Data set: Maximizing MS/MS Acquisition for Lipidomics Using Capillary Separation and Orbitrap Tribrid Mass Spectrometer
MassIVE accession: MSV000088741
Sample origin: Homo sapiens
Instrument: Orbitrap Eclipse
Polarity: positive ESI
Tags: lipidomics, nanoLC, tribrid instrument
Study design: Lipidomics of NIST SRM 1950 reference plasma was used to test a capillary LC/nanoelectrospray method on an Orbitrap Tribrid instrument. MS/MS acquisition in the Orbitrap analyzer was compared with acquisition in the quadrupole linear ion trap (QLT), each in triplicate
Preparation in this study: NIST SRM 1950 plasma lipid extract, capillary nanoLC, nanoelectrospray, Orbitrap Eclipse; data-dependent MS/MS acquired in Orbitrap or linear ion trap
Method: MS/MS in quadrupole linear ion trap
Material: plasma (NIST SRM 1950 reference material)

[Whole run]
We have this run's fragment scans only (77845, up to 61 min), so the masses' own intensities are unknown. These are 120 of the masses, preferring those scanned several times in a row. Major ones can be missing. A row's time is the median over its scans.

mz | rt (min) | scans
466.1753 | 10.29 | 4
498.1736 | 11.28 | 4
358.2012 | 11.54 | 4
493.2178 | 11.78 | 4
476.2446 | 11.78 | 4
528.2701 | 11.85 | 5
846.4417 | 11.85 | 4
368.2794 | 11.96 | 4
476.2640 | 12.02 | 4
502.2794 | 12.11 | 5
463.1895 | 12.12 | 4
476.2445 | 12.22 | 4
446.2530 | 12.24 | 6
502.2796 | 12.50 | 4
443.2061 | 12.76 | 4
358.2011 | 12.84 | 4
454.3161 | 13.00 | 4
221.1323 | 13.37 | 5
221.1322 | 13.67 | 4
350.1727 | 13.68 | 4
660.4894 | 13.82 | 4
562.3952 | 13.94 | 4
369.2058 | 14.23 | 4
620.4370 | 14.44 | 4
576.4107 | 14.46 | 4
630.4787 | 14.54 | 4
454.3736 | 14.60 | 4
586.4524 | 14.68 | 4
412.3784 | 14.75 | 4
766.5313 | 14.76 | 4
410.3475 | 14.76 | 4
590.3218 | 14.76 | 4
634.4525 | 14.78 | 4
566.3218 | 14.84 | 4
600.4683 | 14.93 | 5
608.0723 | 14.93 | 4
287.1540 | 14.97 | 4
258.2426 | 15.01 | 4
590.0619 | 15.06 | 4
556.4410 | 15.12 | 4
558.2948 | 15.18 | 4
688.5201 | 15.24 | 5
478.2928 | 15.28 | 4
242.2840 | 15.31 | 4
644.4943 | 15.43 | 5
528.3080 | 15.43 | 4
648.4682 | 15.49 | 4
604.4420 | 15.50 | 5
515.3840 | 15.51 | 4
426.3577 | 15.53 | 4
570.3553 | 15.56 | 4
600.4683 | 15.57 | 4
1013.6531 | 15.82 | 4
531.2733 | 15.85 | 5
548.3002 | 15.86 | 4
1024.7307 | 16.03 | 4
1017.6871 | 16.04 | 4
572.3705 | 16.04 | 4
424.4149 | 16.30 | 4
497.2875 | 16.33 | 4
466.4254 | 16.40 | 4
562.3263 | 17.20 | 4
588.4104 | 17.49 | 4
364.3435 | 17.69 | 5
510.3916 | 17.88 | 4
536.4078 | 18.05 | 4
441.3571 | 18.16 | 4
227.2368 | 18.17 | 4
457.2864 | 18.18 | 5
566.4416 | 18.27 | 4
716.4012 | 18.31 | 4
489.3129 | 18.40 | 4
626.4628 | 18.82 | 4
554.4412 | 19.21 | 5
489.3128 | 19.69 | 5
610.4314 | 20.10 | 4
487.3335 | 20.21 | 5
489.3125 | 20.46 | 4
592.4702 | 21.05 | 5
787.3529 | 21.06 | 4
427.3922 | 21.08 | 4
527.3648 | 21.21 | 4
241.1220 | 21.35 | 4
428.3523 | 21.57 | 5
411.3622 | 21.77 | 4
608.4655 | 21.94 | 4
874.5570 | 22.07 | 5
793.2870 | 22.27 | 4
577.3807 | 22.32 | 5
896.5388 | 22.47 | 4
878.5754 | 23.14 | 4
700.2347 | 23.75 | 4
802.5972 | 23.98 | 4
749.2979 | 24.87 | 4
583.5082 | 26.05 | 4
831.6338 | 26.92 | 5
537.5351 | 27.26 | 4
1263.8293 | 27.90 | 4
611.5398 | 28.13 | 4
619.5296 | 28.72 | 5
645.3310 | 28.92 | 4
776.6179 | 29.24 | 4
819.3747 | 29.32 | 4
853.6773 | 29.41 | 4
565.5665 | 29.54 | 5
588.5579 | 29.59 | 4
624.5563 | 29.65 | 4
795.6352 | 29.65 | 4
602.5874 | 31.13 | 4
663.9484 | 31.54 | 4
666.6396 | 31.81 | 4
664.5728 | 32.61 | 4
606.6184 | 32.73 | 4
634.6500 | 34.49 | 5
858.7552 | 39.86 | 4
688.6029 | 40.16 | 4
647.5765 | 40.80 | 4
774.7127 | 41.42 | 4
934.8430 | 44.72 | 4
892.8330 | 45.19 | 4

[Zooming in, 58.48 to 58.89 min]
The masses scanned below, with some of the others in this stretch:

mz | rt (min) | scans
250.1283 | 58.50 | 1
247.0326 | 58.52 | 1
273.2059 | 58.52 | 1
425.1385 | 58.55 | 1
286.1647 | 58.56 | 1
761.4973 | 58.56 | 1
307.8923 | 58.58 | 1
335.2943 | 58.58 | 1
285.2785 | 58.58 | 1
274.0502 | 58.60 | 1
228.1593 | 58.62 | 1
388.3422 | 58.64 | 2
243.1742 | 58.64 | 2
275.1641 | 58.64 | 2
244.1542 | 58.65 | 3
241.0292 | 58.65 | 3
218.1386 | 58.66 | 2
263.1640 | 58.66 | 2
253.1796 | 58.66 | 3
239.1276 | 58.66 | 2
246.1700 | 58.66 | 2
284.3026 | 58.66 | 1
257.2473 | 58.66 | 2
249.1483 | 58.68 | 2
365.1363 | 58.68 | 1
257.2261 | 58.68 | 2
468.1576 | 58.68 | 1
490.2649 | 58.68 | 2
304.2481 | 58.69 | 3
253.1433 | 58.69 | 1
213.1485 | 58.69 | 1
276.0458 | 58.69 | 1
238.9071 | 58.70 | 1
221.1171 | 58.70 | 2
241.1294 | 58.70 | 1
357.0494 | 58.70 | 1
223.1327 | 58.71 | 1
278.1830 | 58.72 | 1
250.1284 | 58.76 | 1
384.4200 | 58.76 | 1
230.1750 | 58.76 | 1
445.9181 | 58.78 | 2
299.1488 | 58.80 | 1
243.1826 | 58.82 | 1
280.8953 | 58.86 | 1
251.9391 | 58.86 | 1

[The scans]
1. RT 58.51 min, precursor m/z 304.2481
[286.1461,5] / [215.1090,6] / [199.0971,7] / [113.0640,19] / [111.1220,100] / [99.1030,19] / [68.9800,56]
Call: Composition C16H34NO4+; not identified further. A better scan would help confirm this. Much of the strong signal is not assigned to this ion.

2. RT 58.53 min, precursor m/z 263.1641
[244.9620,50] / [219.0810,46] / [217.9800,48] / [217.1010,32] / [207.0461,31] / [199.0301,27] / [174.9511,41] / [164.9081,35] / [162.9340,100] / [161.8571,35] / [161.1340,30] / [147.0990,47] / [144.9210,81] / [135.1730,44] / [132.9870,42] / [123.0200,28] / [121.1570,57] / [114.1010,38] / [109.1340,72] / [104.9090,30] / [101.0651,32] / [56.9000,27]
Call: Ion formula probably C16H23O3+. A better scan would help confirm this. Much of the strong signal is not assigned to this ion.

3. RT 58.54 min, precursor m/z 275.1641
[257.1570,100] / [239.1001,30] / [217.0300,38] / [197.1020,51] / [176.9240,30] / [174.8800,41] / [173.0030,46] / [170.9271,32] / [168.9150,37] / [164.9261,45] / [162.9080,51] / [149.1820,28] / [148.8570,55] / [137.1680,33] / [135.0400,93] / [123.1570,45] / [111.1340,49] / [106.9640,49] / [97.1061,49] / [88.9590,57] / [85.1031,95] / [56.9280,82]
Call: Ion formula probably C17H23O3+. Much of the strong signal is not assigned to this ion.

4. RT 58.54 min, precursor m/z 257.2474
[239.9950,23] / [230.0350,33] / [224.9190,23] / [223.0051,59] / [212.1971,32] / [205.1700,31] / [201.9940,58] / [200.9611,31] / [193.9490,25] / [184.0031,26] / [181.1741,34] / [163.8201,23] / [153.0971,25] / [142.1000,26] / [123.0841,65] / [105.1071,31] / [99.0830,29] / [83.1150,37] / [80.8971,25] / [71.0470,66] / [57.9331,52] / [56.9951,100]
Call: Ion formula probably C16H33O2+. Much of the strong signal is not assigned to this ion.

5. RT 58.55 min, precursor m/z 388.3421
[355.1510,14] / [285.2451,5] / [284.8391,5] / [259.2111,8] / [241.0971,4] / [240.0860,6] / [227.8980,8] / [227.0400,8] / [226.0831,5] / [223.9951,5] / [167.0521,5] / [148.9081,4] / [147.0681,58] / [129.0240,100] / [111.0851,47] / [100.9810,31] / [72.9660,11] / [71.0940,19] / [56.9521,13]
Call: Ion formula probably C22H46NO4+. Much of the strong signal is not assigned to this ion.

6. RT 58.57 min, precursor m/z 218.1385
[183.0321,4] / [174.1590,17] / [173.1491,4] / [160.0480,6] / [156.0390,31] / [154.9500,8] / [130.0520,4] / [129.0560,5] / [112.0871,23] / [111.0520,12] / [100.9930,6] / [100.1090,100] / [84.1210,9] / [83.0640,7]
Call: Ion formula probably C10H20NO4+. Much of the strong signal is not assigned to this ion.

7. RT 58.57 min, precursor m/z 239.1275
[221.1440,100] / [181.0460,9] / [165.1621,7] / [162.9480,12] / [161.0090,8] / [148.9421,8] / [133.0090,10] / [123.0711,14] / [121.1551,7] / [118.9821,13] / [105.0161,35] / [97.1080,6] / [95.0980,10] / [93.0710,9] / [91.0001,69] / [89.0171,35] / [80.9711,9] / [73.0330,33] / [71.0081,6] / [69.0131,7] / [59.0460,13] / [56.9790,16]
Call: Ion formula probably C13H19O4+. This ion alone may not settle the call. Much of the strong signal is not assigned to this ion.

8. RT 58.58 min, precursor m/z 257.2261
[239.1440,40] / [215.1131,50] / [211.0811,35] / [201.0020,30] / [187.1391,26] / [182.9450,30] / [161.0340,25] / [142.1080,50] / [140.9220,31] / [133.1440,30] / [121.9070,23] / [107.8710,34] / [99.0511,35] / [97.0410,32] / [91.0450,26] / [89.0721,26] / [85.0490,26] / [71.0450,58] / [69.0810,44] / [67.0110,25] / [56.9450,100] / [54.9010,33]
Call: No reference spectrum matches. Formula: undetermined.

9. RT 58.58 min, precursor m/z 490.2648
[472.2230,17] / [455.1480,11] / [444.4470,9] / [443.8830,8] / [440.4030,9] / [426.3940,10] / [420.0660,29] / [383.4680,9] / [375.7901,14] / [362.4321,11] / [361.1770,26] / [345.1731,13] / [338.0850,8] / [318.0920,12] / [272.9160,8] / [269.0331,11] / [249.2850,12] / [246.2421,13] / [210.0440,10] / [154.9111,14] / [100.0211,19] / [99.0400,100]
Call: Ion formula probably C23H40NO10+. Much of the strong signal is not assigned to this ion.

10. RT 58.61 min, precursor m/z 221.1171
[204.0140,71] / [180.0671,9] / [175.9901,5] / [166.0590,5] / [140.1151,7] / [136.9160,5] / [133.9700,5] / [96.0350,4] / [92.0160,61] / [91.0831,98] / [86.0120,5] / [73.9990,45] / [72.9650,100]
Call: Ion formula probably C13H17O3+. A better scan would help confirm this. Much of the strong signal is not assigned to this ion.

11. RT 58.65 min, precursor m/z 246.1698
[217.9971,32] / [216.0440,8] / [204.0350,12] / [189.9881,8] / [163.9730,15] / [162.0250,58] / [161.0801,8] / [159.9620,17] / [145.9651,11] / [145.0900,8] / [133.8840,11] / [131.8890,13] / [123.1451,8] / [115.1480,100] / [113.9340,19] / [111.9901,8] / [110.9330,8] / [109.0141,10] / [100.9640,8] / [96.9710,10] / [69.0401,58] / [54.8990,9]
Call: Ion formula probably C12H24NO4+. Much of the strong signal is not assigned to this ion.

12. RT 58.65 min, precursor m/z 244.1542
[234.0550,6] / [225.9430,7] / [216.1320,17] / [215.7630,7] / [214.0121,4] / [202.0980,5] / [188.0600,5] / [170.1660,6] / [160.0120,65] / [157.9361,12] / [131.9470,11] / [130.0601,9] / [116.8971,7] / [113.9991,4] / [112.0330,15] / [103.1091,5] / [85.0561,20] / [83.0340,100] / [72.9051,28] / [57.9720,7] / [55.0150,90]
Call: Composition C12H22NO4+; not identified further. A better scan would help confirm this. Much of the strong signal is not assigned to this ion.

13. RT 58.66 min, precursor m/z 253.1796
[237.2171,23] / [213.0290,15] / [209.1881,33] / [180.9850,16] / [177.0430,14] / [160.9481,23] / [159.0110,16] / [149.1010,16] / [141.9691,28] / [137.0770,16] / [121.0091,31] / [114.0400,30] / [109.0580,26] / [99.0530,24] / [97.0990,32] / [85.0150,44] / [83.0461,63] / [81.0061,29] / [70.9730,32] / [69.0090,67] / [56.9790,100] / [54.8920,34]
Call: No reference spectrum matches. Formula: undetermined. Neutral losses: CO2 to 209.1881.

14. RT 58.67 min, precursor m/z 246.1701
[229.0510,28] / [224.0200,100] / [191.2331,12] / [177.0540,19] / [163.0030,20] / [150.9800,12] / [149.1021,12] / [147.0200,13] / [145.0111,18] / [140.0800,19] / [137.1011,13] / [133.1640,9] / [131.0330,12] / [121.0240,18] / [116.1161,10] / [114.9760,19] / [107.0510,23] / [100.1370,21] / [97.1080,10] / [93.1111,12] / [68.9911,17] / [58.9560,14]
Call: Ion formula probably C12H24NO4+. Much of the strong signal is not assigned to this ion.

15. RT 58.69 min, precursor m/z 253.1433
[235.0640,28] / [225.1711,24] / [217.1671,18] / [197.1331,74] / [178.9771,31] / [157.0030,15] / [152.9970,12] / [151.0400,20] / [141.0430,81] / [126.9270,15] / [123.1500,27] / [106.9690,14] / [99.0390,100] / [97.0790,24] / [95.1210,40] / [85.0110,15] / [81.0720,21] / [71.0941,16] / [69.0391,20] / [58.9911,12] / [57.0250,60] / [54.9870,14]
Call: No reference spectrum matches. Formula: undetermined. Neutral losses: HCl to 217.1671.

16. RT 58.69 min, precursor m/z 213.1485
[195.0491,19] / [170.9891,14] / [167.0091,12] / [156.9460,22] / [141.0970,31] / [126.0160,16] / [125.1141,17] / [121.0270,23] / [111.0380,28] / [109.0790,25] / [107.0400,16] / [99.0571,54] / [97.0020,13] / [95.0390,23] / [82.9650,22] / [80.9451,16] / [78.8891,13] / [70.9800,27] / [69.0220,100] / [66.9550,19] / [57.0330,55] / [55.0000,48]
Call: Ion formula probably C12H21O3+. Much of the strong signal is not assigned to this ion.

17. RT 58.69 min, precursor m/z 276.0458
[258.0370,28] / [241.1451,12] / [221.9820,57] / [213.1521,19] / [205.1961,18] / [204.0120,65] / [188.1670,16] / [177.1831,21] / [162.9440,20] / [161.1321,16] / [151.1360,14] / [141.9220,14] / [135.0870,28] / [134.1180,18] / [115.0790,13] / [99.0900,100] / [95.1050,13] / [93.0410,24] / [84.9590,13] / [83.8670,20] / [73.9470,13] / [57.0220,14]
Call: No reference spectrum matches. Formula: undetermined.

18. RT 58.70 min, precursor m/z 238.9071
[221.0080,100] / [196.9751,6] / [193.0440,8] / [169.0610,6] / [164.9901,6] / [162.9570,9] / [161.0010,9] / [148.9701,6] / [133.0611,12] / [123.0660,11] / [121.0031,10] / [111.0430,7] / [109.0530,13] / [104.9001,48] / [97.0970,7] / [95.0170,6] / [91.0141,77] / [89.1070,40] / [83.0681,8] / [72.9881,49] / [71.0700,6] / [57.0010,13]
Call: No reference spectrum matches. Formula: undetermined.

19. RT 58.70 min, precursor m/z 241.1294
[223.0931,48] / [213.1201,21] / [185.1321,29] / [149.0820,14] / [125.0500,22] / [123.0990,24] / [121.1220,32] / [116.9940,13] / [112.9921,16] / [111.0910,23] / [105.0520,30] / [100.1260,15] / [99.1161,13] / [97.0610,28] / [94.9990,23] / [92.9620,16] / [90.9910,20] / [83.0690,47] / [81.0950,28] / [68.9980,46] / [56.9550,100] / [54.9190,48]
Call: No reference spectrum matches. Formula: undetermined.

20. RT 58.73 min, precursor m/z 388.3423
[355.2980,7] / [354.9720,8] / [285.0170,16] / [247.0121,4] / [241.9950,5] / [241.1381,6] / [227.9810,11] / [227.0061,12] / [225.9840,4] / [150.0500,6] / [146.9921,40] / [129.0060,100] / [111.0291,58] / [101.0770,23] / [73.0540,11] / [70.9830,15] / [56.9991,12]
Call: Ion formula probably C22H46NO4+. Much of the strong signal is not assigned to this ion.

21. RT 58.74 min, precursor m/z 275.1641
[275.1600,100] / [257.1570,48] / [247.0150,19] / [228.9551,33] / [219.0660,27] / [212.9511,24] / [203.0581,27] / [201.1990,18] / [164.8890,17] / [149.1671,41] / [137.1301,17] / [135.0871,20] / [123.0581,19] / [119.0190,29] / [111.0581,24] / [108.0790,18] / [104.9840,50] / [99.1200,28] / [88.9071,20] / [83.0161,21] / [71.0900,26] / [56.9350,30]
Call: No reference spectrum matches. Formula: undetermined.

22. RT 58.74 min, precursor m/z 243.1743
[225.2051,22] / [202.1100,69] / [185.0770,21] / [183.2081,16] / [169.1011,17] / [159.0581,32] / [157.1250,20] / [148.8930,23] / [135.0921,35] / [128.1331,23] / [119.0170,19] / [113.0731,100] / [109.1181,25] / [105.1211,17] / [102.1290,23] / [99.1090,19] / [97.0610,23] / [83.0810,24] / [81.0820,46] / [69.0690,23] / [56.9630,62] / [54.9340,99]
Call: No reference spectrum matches. Formula: undetermined.

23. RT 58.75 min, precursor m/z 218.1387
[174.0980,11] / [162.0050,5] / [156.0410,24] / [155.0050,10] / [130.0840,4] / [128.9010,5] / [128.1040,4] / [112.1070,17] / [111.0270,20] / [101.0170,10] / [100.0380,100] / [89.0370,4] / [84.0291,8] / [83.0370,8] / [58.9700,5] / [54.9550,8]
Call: Ion formula probably C10H20NO4+.

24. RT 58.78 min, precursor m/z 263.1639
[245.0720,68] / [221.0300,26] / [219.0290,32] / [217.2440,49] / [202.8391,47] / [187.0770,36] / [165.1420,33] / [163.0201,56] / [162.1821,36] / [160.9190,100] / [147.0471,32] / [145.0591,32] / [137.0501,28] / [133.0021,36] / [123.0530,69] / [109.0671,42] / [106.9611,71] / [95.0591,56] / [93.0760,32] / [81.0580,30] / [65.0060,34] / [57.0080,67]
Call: Ion formula probably C16H23O3+. A better scan would help confirm this. Much of the strong signal is not assigned to this ion.

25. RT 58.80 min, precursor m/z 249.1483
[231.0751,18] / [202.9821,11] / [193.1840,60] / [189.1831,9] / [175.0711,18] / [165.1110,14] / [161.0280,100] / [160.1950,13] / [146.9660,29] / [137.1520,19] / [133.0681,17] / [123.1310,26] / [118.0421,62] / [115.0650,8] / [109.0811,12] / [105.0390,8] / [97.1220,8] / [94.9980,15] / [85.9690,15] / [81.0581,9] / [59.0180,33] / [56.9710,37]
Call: Ion formula probably C15H21O3+. A better scan would help confirm this. Much of the strong signal is not assigned to this ion.

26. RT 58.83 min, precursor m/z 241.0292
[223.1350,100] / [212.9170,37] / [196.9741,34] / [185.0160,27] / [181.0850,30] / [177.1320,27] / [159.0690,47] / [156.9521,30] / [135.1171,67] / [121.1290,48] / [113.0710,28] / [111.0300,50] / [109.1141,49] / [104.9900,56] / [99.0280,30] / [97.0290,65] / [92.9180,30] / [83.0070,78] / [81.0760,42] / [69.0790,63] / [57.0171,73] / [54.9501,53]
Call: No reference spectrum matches. Formula: undetermined.

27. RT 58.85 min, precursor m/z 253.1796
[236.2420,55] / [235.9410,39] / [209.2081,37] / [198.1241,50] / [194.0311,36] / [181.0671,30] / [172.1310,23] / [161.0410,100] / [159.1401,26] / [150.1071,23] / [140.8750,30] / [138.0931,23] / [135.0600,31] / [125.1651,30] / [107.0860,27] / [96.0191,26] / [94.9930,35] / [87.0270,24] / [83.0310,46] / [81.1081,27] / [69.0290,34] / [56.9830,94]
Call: Ion formula probably C15H25O3+. Much of the strong signal is not assigned to this ion.

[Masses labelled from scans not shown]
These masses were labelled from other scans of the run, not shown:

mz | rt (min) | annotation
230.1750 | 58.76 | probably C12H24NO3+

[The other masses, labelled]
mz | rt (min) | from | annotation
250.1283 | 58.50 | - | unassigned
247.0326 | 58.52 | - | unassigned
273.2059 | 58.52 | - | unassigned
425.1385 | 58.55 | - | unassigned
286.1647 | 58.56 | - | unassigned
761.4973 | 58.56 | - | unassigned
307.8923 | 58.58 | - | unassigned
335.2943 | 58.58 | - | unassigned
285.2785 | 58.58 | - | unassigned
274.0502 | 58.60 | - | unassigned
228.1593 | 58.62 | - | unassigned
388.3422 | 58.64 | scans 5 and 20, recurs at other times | tentatively C22H46NO4+ (the spectrum may be mixed) (perhaps background, or a peak's tail)
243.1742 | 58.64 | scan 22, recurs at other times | unassigned (perhaps background, or a peak's tail)
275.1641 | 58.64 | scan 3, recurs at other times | tentatively C17H23O3+ (the spectrum may be mixed) (perhaps background, or a peak's tail)
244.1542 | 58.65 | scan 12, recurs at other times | probably C12H22NO4+ (the spectrum may be mixed) (perhaps background, or a peak's tail)
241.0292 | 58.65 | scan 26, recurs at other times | unassigned (perhaps background, or a peak's tail)
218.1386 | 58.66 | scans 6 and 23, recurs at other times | tentatively C10H20NO4+ (the spectrum may be mixed) (perhaps background, or a peak's tail)
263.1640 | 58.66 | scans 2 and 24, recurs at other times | tentatively C16H23O3+ (the spectrum may be mixed) (perhaps background, or a peak's tail)
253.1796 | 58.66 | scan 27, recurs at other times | tentatively C15H25O3+ (the spectrum may be mixed) (perhaps background, or a peak's tail)
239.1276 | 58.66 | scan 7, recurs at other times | tentatively C13H19O4+ (the spectrum may be mixed) (perhaps background, or a peak's tail)
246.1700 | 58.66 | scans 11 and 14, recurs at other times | tentatively C12H24NO4+ (the spectrum may be mixed) (perhaps background, or a peak's tail)
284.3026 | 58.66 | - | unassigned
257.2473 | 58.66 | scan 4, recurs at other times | tentatively C16H33O2+ (the spectrum may be mixed) (perhaps background, or a peak's tail)
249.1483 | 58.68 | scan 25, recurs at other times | tentatively C15H21O3+ (the spectrum may be mixed) (perhaps background, or a peak's tail)
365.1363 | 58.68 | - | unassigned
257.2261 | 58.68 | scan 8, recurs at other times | unassigned (perhaps background, or a peak's tail)
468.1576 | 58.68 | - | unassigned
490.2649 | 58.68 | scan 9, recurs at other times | tentatively C23H40NO10+ (the spectrum may be mixed) (perhaps background, or a peak's tail)
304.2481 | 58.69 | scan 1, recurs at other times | probably C16H34NO4+ (the spectrum may be mixed) (perhaps background, or a peak's tail)
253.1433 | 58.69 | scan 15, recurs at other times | unassigned (perhaps background, or a peak's tail)
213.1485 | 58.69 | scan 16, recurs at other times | tentatively C12H21O3+ (the spectrum may be mixed) (perhaps background, or a peak's tail)
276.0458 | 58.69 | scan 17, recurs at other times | unassigned (perhaps background, or a peak's tail)
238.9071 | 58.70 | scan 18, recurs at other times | unassigned (perhaps background, or a peak's tail)
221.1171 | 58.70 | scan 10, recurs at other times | tentatively C13H17O3+ (the spectrum may be mixed) (perhaps background, or a peak's tail)
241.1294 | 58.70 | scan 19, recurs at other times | unassigned (perhaps background, or a peak's tail)
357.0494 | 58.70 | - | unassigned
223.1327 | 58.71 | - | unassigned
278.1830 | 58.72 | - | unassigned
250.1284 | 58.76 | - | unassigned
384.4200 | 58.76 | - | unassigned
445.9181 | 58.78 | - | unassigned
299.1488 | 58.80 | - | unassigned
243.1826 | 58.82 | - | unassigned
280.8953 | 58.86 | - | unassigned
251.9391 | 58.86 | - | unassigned